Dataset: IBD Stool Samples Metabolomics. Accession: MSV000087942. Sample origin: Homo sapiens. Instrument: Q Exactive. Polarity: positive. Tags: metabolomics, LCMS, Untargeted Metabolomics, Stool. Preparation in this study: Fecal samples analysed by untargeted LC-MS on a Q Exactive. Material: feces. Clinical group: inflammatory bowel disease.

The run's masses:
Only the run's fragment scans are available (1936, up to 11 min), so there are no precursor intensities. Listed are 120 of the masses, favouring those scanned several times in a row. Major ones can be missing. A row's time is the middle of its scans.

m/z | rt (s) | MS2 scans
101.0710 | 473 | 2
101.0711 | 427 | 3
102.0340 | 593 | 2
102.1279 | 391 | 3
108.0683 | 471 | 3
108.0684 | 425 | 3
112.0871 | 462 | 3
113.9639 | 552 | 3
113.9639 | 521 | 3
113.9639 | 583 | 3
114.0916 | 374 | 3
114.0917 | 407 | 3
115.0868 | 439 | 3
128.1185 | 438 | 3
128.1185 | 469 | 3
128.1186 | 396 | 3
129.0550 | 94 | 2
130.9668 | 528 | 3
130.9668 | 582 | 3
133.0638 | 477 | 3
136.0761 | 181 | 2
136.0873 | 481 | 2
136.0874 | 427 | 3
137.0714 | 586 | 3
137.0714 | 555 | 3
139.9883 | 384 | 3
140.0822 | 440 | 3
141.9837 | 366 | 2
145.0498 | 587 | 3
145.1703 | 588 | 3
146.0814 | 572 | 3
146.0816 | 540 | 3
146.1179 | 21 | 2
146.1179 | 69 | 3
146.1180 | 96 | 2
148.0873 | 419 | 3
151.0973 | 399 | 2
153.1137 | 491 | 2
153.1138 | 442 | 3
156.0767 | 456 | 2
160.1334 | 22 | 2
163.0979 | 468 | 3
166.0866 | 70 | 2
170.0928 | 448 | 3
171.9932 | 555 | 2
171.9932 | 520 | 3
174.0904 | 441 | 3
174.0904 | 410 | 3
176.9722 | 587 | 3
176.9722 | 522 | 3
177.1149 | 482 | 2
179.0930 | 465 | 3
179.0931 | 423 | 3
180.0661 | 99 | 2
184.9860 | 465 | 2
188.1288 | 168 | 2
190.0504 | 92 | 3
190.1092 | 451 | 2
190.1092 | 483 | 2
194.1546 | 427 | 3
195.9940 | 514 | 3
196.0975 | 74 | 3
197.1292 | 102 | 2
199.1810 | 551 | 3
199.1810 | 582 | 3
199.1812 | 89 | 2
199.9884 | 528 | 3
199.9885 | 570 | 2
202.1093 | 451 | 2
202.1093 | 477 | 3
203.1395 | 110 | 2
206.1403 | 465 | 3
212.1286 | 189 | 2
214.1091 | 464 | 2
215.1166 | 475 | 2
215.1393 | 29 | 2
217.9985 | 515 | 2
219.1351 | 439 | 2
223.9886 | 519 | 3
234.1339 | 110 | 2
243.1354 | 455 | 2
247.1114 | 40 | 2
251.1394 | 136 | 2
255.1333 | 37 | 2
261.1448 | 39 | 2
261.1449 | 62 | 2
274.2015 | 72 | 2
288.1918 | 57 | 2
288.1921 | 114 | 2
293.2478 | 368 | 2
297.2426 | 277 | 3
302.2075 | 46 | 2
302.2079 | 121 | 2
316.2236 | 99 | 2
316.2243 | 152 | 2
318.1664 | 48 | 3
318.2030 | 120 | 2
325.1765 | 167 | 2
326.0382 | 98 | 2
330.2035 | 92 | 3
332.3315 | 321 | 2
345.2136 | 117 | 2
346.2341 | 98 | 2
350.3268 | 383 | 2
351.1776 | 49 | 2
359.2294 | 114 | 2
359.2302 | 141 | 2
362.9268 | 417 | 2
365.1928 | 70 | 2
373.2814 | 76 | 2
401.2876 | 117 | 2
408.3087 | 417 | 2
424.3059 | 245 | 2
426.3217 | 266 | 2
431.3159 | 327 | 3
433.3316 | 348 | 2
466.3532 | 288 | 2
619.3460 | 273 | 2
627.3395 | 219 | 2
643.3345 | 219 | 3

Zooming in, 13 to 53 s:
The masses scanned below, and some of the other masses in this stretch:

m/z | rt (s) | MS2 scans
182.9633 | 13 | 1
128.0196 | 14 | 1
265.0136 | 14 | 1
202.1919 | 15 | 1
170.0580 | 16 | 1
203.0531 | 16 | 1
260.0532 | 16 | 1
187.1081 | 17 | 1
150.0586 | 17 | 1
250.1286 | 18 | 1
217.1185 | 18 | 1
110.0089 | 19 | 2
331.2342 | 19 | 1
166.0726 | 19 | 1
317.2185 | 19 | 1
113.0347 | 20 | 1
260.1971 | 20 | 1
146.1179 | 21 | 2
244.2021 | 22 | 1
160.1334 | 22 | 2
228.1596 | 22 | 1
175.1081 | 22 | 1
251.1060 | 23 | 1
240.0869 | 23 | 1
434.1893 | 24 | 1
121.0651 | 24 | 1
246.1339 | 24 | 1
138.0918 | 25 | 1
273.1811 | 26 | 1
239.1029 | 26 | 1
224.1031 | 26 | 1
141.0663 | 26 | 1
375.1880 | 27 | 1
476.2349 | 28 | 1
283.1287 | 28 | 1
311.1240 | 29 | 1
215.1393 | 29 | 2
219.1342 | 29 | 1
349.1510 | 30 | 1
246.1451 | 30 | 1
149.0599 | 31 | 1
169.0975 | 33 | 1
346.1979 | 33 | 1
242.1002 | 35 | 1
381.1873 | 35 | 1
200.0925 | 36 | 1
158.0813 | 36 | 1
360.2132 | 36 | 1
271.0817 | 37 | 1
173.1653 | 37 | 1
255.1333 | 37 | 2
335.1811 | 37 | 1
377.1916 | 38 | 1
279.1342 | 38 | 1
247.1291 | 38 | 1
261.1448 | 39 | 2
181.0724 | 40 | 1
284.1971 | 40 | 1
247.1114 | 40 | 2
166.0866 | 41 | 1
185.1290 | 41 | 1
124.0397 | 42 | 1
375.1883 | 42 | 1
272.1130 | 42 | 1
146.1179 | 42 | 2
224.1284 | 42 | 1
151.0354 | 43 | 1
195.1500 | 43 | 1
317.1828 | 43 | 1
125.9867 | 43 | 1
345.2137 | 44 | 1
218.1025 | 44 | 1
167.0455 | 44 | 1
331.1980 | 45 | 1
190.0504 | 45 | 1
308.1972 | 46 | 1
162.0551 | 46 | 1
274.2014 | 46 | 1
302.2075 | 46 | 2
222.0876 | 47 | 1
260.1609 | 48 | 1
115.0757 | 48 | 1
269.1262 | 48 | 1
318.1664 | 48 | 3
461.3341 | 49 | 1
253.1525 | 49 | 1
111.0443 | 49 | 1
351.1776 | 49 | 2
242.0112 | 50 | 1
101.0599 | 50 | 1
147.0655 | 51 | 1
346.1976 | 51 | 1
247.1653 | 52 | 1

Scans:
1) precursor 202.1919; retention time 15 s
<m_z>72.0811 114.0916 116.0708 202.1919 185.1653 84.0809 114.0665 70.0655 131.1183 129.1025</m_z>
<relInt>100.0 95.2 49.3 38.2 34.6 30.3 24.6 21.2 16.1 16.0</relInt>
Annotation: Likely formula C10H23N3O ([M+H]+, ion C10H24N3O+).
Chance of each structure for C10H23N3O [M+H]+: N-[4-(4-aminobutylamino)butyl]acetamide, CC(=O)NCCCCNCCCCN: 0.19 | N-[3-(4-aminobutylamino)propyl]propanamide, CCC(=O)NCCCNCCCCN (in silico): 0.09 | other: 0.72
Peak assignments: 202.1919 C10H24N3O+ precursor | 185.1653 C10H21N2O+ | 131.1183 C6H15N2O+ | 129.1025 C6H13N2O+ | 114.0916 C6H12NO+ | 84.0809 C5H10N+ | 72.0811 C4H10N+ | 70.0655 C4H8N+

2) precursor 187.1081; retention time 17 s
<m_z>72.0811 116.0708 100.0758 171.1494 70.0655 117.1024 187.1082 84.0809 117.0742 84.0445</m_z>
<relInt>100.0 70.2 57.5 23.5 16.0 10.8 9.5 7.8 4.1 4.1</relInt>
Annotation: Likely formula C8H14N2O3 ([M+H]+, ion C8H15N2O3+). Class: Carboxylic acids and derivatives.
Chance of each structure for C8H14N2O3 [M+H]+: Alanyl-proline, CC(N)C(=O)N1CCCC1C(=O)O: 0.47 | 1-[2-(methylamino)acetyl]pyrrolidine-2-carboxylic acid, CNCC(=O)N1CCCC1C(=O)O: 0.04 | other: 0.49
Peak assignments: 187.1082 C8H15N2O3+ precursor | 117.1024 C5H13N2O+ | 116.0708 C5H10NO2+ | 100.0758 C5H10NO+ | 84.0809 C5H10N+ | 84.0445 C4H6NO+ | 72.0811 C4H10N+ | 70.0655 C4H8N+

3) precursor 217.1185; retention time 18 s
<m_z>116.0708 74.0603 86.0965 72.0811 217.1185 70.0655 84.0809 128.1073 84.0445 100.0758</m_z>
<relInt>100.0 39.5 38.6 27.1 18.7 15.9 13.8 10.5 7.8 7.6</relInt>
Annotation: Likely formula C9H16N2O4 ([M+H]+, ion C9H17N2O4+). Class: Carboxylic acids and derivatives.
Chance of each structure for C9H16N2O4 [M+H]+: H-thr-pro-oh, CC(O)C(N)C(=O)N1CCCC1C(=O)O: 0.45 | other: 0.55
Peak assignments: 217.1185 C9H17N2O4+ precursor | 128.1073 C7H14NO+ | 116.0708 C5H10NO2+ | 100.0758 C5H10NO+ | 86.0965 C5H12N+ | 84.0809 C5H10N+ | 84.0445 C4H6NO+ | 74.0603 C3H8NO+ | 72.0811 C4H10N+ | 70.0655 C4H8N+

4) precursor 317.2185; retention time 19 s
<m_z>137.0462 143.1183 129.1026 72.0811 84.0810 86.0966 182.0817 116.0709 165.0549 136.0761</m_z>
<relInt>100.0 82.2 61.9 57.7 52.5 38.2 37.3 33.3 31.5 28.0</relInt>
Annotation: Likely formula C14H28N4O4 ([M+H]+, ion C14H29N4O4+). Class: Polypeptides.
Chance of each structure for C14H28N4O4 [M+H]+: glycylisoleucyllysine, CCC(C)C(NC(=O)CN)C(=O)NC(CCCCN)C(=O)O: 0.06 | leucylglycyllysine, CC(C)CC(N)C(=O)NCC(=O)NC(CCCCN)C(=O)O: 0.03 | isoleucylglycyllysine, CCC(C)C(N)C(=O)NCC(=O)NC(CCCCN)C(=O)O: 0.03 | other: 0.88
Peak assignments: 165.0549 C9H9O3+ | 143.1183 C7H15N2O+ | 137.0462 C5H5N4O+ | 136.0761 C8H10NO+ | 129.1026 C6H13N2O+ | 116.0709 C5H10NO2+ | 86.0966 C5H12N+ | 84.0810 C5H10N+ | 72.0811 C4H10N+

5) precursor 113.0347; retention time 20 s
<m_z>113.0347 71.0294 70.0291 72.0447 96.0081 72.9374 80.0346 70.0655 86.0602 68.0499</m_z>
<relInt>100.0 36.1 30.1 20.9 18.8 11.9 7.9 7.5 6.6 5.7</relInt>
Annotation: Composition C4H5N2O2+; not identified further.

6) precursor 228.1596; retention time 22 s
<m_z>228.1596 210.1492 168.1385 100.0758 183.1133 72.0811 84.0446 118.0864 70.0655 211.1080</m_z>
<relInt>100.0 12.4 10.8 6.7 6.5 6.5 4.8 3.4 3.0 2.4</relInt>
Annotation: Likely formula C12H21NO3 ([M+H]+, ion C12H22NO3+).
Peak assignments: 228.1596 C12H22NO3+ precursor | 210.1492 C12H20NO2+ | 168.1385 C10H18NO+ | 118.0864 C5H12NO2+ | 100.0758 C5H10NO+ | 84.0446 C4H6NO+ | 72.0811 C4H10N+ | 70.0655 C4H8N+

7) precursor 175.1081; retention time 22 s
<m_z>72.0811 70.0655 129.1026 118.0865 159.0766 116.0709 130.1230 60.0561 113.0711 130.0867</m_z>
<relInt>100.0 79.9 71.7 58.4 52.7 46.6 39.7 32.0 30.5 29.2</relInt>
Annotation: Composition C7H15N2O3+; not identified further. Class: Carboxylic acids and derivatives.
Peak assignments: 159.0766 C6H11N2O3+ | 130.0867 C6H12NO2+ | 129.1026 C6H13N2O+ | 118.0865 C5H12NO2+ | 116.0709 C5H10NO2+ | 113.0711 C5H9N2O+ | 72.0811 C4H10N+ | 70.0655 C4H8N+

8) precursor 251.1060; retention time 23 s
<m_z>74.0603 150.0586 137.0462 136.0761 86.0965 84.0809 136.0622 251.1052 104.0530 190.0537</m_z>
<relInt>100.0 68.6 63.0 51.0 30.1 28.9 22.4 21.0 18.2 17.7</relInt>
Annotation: Composition C9H19N2O4S+; not identified further. Class: Carboxylic acids and derivatives.
Peak assignments: 251.1052 C9H19N2O4S+ precursor | 190.0537 C7H12NO3S+ | 150.0586 C5H12NO2S+ | 136.0761 C8H10NO+ | 104.0530 C4H10NS+ | 86.0965 C5H12N+ | 84.0809 C5H10N+ | 74.0603 C3H8NO+

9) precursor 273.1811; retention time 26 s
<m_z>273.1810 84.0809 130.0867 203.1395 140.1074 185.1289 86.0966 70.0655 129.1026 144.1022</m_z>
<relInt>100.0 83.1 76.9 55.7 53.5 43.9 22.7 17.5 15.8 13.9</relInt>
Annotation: Likely formula C13H24N2O4 ([M+H]+, ion C13H25N2O4+). Class: Carboxylic acids and derivatives.
Chance of each structure for C13H24N2O4 [M+H]+: CCCC(=O)NC(CCCCNC(=O)CC)C(=O)O (in silico): 0.10 | CCCC(=O)NCCCCC(NC(=O)CC)C(=O)O (in silico): 0.05 | other: 0.85
Peak assignments: 273.1810 C13H25N2O4+ precursor | 203.1395 C9H19N2O3+ | 185.1289 C9H17N2O2+ | 144.1022 C7H14NO2+ | 140.1074 C8H14NO+ | 130.0867 C6H12NO2+ | 129.1026 C6H13N2O+ | 86.0966 C5H12N+ | 84.0809 C5H10N+ | 70.0655 C4H8N+

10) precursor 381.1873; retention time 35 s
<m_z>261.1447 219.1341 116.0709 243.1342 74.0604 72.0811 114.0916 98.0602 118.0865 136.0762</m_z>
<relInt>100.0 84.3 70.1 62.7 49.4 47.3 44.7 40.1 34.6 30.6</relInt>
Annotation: Likely formula C15H28N2O9 ([M+H]+, ion C15H29N2O9+).
Peak assignments: 261.1447 C11H21N2O5+ | 243.1342 C11H19N2O4+ | 219.1341 C9H19N2O4+ | 136.0762 C8H10NO+ | 118.0865 C5H12NO2+ | 116.0709 C5H10NO2+ | 114.0916 C6H12NO+ | 98.0602 C5H8NO+ | 74.0604 C3H8NO+ | 72.0811 C4H10N+

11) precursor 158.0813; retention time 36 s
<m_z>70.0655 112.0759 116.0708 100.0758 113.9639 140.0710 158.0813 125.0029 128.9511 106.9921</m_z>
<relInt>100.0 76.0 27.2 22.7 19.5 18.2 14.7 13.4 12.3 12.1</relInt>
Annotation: Likely N-acetylproline, CC(=O)N1CCCC1C(=O)O (C7H11NO3, [M+H]+).
Chance of each structure for C7H11NO3 [M+H]+: N-acetylproline, CC(=O)N1CCCC1C(=O)O: 0.72 | other: 0.28
Peak assignments: 158.0813 C7H12NO3+ precursor | 140.0710 C7H10NO2+ | 116.0708 C5H10NO2+ | 112.0759 C6H10NO+ | 100.0758 C5H10NO+ | 70.0655 C4H8N+ pyrrolinium (proline/pyrrolidine immonium)

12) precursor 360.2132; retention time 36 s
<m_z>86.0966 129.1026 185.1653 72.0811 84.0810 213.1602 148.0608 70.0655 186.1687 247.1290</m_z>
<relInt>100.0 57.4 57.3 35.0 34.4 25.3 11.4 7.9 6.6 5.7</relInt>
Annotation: Likely formula C16H29N3O6 ([M+H]+, ion C16H30N3O6+). Class: Polypeptides.
Chance of each structure for C16H29N3O6 [M+H]+: Val-Ile-Glu, CCC(C)C(NC(=O)C(N)C(C)C)C(=O)NC(CCC(=O)O)C(=O)O: 0.06 | Leu-Val-Glu, CC(C)CC(N)C(=O)NC(C(=O)NC(CCC(=O)O)C(=O)O)C(C)C: 0.04 | Ile-Val-Glu, CCC(C)C(N)C(=O)NC(C(=O)NC(CCC(=O)O)C(=O)O)C(C)C: 0.04 | other: 0.86
Peak assignments: 247.1290 C10H19N2O5+ | 213.1602 C11H21N2O2+ | 185.1653 C10H21N2O+ | 148.0608 C5H10NO4+ | 129.1026 C6H13N2O+ | 86.0966 C5H12N+ | 84.0810 C5H10N+ | 72.0811 C4H10N+ | 70.0655 C4H8N+

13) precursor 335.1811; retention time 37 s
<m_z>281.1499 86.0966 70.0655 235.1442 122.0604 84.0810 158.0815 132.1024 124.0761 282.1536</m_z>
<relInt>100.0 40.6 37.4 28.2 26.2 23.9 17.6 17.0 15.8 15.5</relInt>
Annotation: Likely formula C14H26N2O7 ([M+H]+, ion C14H27N2O7+).
Peak assignments: 281.1499 C14H21N2O4+ | 235.1442 C13H19N2O2+ | 158.0815 C7H12NO3+ | 132.1024 C6H14NO2+ | 124.0761 C7H10NO+ | 122.0604 C7H8NO+ | 86.0966 C5H12N+ | 84.0810 C5H10N+ | 70.0655 C4H8N+

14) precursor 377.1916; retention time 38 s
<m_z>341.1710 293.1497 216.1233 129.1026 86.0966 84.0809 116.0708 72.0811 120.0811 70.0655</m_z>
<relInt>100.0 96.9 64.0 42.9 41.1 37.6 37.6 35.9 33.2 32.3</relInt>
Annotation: Likely formula C16H28N2O8 ([M+H]+, ion C16H29N2O8+).
Peak assignments: 341.1710 C16H25N2O6+ | 293.1497 C15H21N2O4+ | 216.1233 C10H18NO4+ | 129.1026 C6H13N2O+ | 120.0811 C8H10N+ | 116.0708 C5H10NO2+ | 86.0966 C5H12N+ | 84.0809 C5H10N+ | 72.0811 C4H10N+ | 70.0655 C4H8N+

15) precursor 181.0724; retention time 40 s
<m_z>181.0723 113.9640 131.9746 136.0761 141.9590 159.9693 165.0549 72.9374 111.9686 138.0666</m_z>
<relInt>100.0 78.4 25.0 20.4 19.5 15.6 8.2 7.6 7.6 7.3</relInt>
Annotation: Composition C7H9N4O2+; not identified further. Much of the strong signal is not assigned to this ion.

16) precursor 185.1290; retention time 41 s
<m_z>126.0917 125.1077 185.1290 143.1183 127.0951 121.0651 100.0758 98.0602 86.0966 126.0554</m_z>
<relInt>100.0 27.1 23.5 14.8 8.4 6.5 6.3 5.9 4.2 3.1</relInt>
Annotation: Likely formula C9H16N2O2 ([M+H]+, ion C9H17N2O2+).
Chance of each structure for C9H16N2O2 [M+H]+: N-[3-(2-oxopyrrolidin-1-yl)propyl]acetamide, CC(=O)NCCCN1CCCC1=O: 0.44 | other: 0.56
Peak assignments: 185.1290 C9H17N2O2+ precursor | 143.1183 C7H15N2O+ | 126.0917 C7H12NO+ | 125.1077 C7H13N2+ | 121.0651 C8H9O+ | 100.0758 C5H10NO+ | 98.0602 C5H8NO+ | 86.0966 C5H12N+

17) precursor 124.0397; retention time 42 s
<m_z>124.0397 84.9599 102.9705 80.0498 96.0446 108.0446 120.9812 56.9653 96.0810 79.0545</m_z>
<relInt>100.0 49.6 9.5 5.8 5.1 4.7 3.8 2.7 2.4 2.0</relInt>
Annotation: Best ion formula, uncertain: C6H6NO2+. The call may need more than this one scan.

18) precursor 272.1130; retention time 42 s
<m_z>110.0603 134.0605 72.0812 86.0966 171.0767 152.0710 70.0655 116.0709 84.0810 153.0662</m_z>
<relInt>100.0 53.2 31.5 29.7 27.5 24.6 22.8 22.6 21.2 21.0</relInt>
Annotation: Likely formula C12H17NO6 ([M+H]+, ion C12H18NO6+).
Chance of each structure for C12H17NO6 [M+H]+: 2-(4-hydroxyanilino)-6-(hydroxymethyl)oxane-3,4,5-triol, OCC1OC(Nc2ccc(O)cc2)C(O)C(O)C1O: 0.45 | P-aminophenyl-alpha-galactopyranoside, Nc1ccc(OC2OC(CO)C(O)C(O)C2O)cc1: 0.18 | other: 0.37
Peak assignments: 152.0710 C8H10NO2+ | 134.0605 C8H8NO+ | 116.0709 C5H10NO2+ | 110.0603 C6H8NO+ | 86.0966 C5H12N+ | 84.0810 C5H10N+ | 72.0812 C4H10N+ | 70.0655 C4H8N+

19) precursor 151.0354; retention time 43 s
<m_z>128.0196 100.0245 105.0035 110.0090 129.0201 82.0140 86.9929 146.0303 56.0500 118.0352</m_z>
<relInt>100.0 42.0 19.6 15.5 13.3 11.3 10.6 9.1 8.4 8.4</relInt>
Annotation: Reads as magnesium adduct ion (MgC5H7N2O2+).

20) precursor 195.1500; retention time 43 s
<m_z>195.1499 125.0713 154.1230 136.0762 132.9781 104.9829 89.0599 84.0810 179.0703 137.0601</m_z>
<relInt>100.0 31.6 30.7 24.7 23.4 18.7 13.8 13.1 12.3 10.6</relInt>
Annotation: Best ion formula, uncertain: C11H19N2O+.

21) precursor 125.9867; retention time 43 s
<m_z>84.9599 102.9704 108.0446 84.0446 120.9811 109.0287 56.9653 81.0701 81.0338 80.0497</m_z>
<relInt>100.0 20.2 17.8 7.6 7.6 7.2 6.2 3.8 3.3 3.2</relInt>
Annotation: Reads as calcium adduct ion (CaC3H4NO2+).

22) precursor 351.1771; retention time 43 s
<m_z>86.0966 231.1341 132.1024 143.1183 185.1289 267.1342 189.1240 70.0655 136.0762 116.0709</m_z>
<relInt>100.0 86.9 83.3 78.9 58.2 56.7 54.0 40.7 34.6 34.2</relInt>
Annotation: Likely formula C14H26N2O8 ([M+H]+, ion C14H27N2O8+). Class: Carboxylic acids and derivatives.
Peak assignments: 267.1342 C13H19N2O4+ | 231.1341 C10H19N2O4+ | 189.1240 C8H17N2O3+ | 185.1289 C9H17N2O2+ | 143.1183 C7H15N2O+ | 136.0762 C8H10NO+ | 132.1024 C6H14NO2+ | 116.0709 C5H10NO2+ | 86.0966 C5H12N+ | 70.0655 C4H8N+

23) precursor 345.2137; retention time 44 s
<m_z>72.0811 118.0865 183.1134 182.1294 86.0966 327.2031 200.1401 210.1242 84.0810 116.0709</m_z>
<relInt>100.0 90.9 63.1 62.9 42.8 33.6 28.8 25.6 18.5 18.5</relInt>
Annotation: [M+H]+ of C15H28N4O5; a weak lead is Gln-Val-Val, CC(C)C(NC(=O)C(NC(=O)C(N)CCC(N)=O)C(C)C)C(=O)O or something close to it.
Chance of each structure for C15H28N4O5 [M+H]+: Gln-Val-Val, CC(C)C(NC(=O)C(NC(=O)C(N)CCC(N)=O)C(C)C)C(=O)O: 0.39 | other: 0.61
Peak assignments: 327.2031 C15H27N4O4+ | 210.1242 C10H16N3O2+ | 200.1401 C9H18N3O2+ | 183.1134 C9H15N2O2+ | 182.1294 C9H16N3O+ | 118.0865 C5H12NO2+ | 116.0709 C5H10NO2+ | 86.0966 C5H12N+ | 84.0810 C5H10N+ | 72.0811 C4H10N+

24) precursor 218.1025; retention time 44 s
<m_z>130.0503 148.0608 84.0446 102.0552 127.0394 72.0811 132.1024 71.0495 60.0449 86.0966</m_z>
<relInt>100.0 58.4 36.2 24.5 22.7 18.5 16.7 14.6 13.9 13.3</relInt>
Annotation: Tentatively 2-(butanoylamino)pentanedioic acid, CCCC(=O)NC(CCC(=O)O)C(=O)O (C9H15NO5, [M+H]+). Class: Carboxylic acids and derivatives.
Chance of each structure for C9H15NO5 [M+H]+: 2-(butanoylamino)pentanedioic acid, CCCC(=O)NC(CCC(=O)O)C(=O)O: 0.67 | other: 0.33
Peak assignments: 148.0608 C5H10NO4+ | 132.1024 C6H14NO2+ | 130.0503 C5H8NO3+ | 127.0394 C6H7O3+ | 102.0552 C4H8NO2+ | 86.0966 C5H12N+ | 84.0446 C4H6NO+ | 72.0811 C4H10N+ | 71.0495 C4H7O+ | 60.0449 C2H6NO+

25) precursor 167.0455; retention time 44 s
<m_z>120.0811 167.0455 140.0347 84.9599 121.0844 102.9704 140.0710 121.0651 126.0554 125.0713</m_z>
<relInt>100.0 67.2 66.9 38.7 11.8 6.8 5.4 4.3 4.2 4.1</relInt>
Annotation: Reads as calcium adduct ion (CaCH11N4O3+).

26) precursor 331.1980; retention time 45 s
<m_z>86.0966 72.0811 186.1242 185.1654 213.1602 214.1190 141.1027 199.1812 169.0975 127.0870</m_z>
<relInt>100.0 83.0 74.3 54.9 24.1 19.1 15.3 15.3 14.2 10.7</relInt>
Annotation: [M+H]+ of C14H26N4O5; a weak lead is Asn-Val-Val, CC(C)C(NC(=O)C(NC(=O)C(N)CC(N)=O)C(C)C)C(=O)O or something close to it. Class: Polypeptides.
Chance of each structure for C14H26N4O5 [M+H]+: Asn-Val-Val, CC(C)C(NC(=O)C(NC(=O)C(N)CC(N)=O)C(C)C)C(=O)O: 0.37 | other: 0.63
Peak assignments: 214.1190 C9H16N3O3+ | 213.1602 C11H21N2O2+ | 199.1812 C11H23N2O+ | 186.1242 C8H16N3O2+ | 185.1654 C10H21N2O+ | 169.0975 C8H13N2O2+ | 141.1027 C7H13N2O+ | 127.0870 C6H11N2O+ | 86.0966 C5H12N+ | 72.0811 C4H10N+

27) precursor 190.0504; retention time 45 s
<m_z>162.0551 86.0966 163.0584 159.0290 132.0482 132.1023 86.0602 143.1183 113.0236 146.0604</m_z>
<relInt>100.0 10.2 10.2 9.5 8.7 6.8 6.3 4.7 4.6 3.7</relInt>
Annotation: Tentatively Kynurenic acid, O=C(O)c1cc(=O)c2ccccc2[nH]1 (C10H7NO3, [M+H]+). Class: Quinolines and derivatives.
Chance of each structure for C10H7NO3 [M+H]+: Kynurenic acid, O=C(O)c1cc(=O)c2ccccc2[nH]1: 0.56 | 8-hydroxy-2-quinolinecarboxylic acid, O=C(O)c1ccc2cccc(O)c2n1: 0.05 | other: 0.39
Peak assignments: 162.0551 C9H8NO2+ | 113.0236 C5H5O3+

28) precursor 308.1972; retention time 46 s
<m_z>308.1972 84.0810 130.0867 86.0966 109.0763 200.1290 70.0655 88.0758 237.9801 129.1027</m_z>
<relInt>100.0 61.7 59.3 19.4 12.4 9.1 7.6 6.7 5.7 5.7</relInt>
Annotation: Best ion formula, uncertain: C16H26N3O3+. Class: Carboxylic acids and derivatives.
Peak assignments: 308.1972 C16H26N3O3+ precursor | 200.1290 C10H18NO3+ | 130.0867 C6H12NO2+ | 129.1027 C6H13N2O+ | 109.0763 C6H9N2+ | 88.0758 C4H10NO+ | 86.0966 C5H12N+ | 84.0810 C5H10N+ | 70.0655 C4H8N+

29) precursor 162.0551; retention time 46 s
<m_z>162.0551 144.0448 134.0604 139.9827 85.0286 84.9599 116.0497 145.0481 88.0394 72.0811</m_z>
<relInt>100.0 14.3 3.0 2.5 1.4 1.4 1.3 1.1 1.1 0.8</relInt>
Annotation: Composition C9H8NO2+; not identified further.
Peak assignments: 162.0551 C9H8NO2+ precursor | 144.0448 C9H6NO+ | 134.0604 C8H8NO+ | 116.0497 C8H6N+ | 85.0286 C4H5O2+

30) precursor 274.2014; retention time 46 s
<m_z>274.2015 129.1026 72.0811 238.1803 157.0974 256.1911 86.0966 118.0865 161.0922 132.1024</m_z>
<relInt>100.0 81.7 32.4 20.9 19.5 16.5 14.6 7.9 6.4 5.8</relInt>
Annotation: Best ion formula, uncertain: C14H28NO4+.

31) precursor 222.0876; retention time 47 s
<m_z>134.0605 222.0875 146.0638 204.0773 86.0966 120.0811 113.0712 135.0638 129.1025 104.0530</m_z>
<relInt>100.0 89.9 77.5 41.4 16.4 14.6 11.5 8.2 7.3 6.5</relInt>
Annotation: Best ion formula, uncertain: C10H12N3O3+.
Chance of each structure for C10H11N3O3 [M+H]+: phorbatopsin B, NC1=NC(=O)C(C(O)c2ccc(O)cc2)N1: 0.10 | other: 0.90
Peak assignments: 222.0875 C10H12N3O3+ precursor | 204.0773 C10H10N3O2+ | 134.0605 C8H8NO+ | 120.0811 C8H10N+ | 113.0712 C5H9N2O+

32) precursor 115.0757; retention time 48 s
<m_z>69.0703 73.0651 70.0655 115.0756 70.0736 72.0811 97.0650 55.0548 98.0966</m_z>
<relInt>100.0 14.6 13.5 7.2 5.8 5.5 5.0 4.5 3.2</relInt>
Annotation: Level 2: Gamma-Caprolactone | C6H10O2 | [M+H]+ | CCC1CCC(=O)O1. Belongs to Organoheterocyclic compounds > Lactones.
Peak assignments: 115.0756 C6H11O2+ precursor | 97.0650 C6H9O+ | 73.0651 C4H9O+ | 69.0703 C5H9+ | 55.0548 C4H7+

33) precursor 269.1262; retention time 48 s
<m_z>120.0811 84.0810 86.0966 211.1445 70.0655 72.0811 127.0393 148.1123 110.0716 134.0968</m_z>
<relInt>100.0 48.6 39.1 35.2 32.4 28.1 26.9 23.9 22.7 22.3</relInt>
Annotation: Best ion formula, uncertain: C11H22KN2O3+. Another ion of the same compound would help confirm this.
Peak assignments: 211.1445 C11H19N2O2+ | 148.1123 C10H14N+ | 134.0968 C9H12N+ | 127.0393 C6H7O3+ | 120.0811 C8H10N+ | 86.0966 C5H12N+ | 84.0810 C5H10N+ | 72.0811 C4H10N+ | 70.0655 C4H8N+

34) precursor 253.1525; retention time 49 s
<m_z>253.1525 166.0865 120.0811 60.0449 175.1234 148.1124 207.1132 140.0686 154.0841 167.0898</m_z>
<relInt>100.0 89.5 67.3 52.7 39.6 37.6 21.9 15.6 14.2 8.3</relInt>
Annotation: Likely formula C11H22N2O3 ([M+Na]+, ion C11H22N2NaO3+). Class: Carboxylic acids and derivatives.
Chance of each structure for C11H22N2O3 [M+Na]+: ValylIsoleucine, CCC(C)C(NC(=O)C(N)C(C)C)C(=O)O: 0.05 | Valylleucine, CC(C)CC(NC(=O)C(N)C(C)C)C(=O)O: 0.04 | H-Ile-Val-OH, CCC(C)C(N)C(=O)NC(C(=O)O)C(C)C: 0.03 | Leucylvaline, CC(C)CC(N)C(=O)NC(C(=O)O)C(C)C: 0.03 | other: 0.85
Peak assignments: 253.1525 C11H22N2NaO3+ precursor | 175.1234 C11H15N2+ | 166.0865 C9H12NO2+ | 154.0841 C6H13NNaO2+ | 148.1124 C10H14N+ | 140.0686 C5H11NNaO2+ | 120.0811 C8H10N+ | 60.0449 C2H6NO+

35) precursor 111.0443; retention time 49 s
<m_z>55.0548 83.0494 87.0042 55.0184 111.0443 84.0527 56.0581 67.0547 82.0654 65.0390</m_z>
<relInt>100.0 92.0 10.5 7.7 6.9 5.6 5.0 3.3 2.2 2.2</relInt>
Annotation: Composition C6H7O2+; not identified further. May be an in-source fragment.
Peak assignments: 111.0443 C6H7O2+ precursor | 83.0494 C5H7O+ | 55.0548 C4H7+ | 55.0184 C3H3O+

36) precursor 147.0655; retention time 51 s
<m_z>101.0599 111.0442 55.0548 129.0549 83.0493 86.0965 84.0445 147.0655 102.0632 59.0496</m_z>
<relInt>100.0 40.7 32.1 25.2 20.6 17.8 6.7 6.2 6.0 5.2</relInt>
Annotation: [M+H]+ of adipic acid (C6H10O4); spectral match. O=C(O)CCCCC(=O)O. Belongs to Lipids and lipid-like molecules > Fatty Acyls.
Peak assignments: 147.0655 C6H11O4+ precursor | 129.0549 C6H9O3+ | 111.0442 C6H7O2+ | 101.0599 C5H9O2+ | 83.0493 C5H7O+ | 59.0496 C3H7O+ | 55.0548 C4H7+

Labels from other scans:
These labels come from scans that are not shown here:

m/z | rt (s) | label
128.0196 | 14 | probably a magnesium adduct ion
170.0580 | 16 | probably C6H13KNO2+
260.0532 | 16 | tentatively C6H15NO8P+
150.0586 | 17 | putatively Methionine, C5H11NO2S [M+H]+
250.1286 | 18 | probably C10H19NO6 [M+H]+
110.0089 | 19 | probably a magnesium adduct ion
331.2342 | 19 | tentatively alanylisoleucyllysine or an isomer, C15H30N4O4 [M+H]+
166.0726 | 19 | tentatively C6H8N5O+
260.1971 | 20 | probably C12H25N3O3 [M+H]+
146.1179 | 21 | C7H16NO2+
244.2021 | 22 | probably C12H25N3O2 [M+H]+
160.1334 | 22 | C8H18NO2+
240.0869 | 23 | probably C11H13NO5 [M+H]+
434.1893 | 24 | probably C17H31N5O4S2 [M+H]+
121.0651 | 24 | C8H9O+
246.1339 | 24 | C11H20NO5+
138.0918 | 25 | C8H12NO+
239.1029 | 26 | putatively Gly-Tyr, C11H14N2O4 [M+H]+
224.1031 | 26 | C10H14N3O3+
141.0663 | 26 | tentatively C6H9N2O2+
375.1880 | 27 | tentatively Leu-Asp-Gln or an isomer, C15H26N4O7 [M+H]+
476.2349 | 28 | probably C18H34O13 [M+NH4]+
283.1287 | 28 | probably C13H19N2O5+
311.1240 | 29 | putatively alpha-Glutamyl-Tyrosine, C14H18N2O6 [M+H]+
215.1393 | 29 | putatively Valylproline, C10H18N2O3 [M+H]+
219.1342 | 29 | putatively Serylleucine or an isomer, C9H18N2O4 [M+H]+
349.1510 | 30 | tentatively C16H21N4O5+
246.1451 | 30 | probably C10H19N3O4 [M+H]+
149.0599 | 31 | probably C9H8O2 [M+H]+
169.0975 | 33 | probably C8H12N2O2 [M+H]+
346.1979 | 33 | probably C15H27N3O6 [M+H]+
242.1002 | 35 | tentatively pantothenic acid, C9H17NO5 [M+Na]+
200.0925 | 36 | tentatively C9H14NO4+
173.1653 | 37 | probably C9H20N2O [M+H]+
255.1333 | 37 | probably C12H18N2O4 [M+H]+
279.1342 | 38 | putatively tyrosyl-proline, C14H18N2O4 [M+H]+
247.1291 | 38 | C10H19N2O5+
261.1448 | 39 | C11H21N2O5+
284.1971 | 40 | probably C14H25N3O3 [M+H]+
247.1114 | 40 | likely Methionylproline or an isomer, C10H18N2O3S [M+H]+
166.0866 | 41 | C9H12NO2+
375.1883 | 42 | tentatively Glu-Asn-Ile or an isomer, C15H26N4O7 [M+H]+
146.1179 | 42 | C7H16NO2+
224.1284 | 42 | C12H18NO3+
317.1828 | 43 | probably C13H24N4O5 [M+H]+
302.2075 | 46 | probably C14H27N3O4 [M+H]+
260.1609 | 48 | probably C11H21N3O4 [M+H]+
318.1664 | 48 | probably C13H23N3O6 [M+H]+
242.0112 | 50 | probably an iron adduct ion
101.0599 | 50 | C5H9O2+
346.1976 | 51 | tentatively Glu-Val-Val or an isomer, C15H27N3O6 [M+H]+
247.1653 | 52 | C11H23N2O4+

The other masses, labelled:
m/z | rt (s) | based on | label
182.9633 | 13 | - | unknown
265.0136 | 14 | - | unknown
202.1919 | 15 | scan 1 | probably C10H23N3O [M+H]+
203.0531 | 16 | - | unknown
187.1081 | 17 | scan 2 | probably C8H14N2O3 [M+H]+
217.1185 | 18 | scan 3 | probably C9H16N2O4 [M+H]+
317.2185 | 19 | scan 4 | probably C14H28N4O4 [M+H]+
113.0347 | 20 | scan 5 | probably C4H5N2O2+
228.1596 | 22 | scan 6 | probably C12H21NO3 [M+H]+
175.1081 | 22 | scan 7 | C7H15N2O3+
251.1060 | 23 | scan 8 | C9H19N2O4S+
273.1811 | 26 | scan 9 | probably C13H24N2O4 [M+H]+
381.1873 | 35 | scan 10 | probably C15H28N2O9 [M+H]+
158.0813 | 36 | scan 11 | likely N-acetylproline, C7H11NO3 [M+H]+
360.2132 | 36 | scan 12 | probably C16H29N3O6 [M+H]+
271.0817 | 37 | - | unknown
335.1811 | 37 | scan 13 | probably C14H26N2O7 [M+H]+
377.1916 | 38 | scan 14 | probably C16H28N2O8 [M+H]+
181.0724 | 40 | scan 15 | probably C7H9N4O2+ (the spectrum may be mixed)
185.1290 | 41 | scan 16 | probably C9H16N2O2 [M+H]+
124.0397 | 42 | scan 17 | tentatively C6H6NO2+
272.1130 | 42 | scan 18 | probably C12H17NO6 [M+H]+
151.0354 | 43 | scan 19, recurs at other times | probably a magnesium adduct ion (perhaps background, or a peak's tail)
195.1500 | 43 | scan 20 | tentatively C11H19N2O+
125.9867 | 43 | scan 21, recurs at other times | probably a calcium adduct ion (perhaps background, or a peak's tail)
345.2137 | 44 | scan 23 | tentatively Gln-Val-Val or an isomer, C15H28N4O5 [M+H]+
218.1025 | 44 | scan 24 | tentatively 2-(butanoylamino)pentanedioic acid, C9H15NO5 [M+H]+
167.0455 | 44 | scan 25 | probably a calcium adduct ion
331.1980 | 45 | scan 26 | tentatively Asn-Val-Val or an isomer, C14H26N4O5 [M+H]+
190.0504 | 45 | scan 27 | tentatively Kynurenic acid, C10H7NO3 [M+H]+
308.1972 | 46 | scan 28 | tentatively C16H26N3O3+
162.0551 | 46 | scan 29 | C9H8NO2+
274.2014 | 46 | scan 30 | tentatively C14H28NO4+
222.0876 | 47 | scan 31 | tentatively C10H12N3O3+
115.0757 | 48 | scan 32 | putatively Gamma-Caprolactone, C6H10O2 [M+H]+
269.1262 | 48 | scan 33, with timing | probably [M+K]+ of the molecule that gives 253.1525 (C11H22N2O3)
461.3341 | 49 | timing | probably [2M+H]+ of the molecule that gives 253.1525 (C11H22N2O3)
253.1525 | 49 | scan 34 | probably C11H22N2O3 [M+Na]+
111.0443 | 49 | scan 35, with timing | probably [M+H-2H2O]+ of the molecule that gives 147.0655 (putatively adipic acid)
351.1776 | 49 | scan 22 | probably C14H26N2O8 [M+H]+
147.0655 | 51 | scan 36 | putatively adipic acid, C6H10O4 [M+H]+

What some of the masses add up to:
- At 49 s, 3 masses probably come from one molecule, C11H22N2O3: 253.1525 [M+Na]+, 269.1262 [M+K]+ and 461.3341 [2M+H]+.
- At 51 s, 2 masses probably come from one molecule, putatively adipic acid (C6H10O4): 147.0655 [M+H]+ and 111.0443 [M+H-2H2O]+.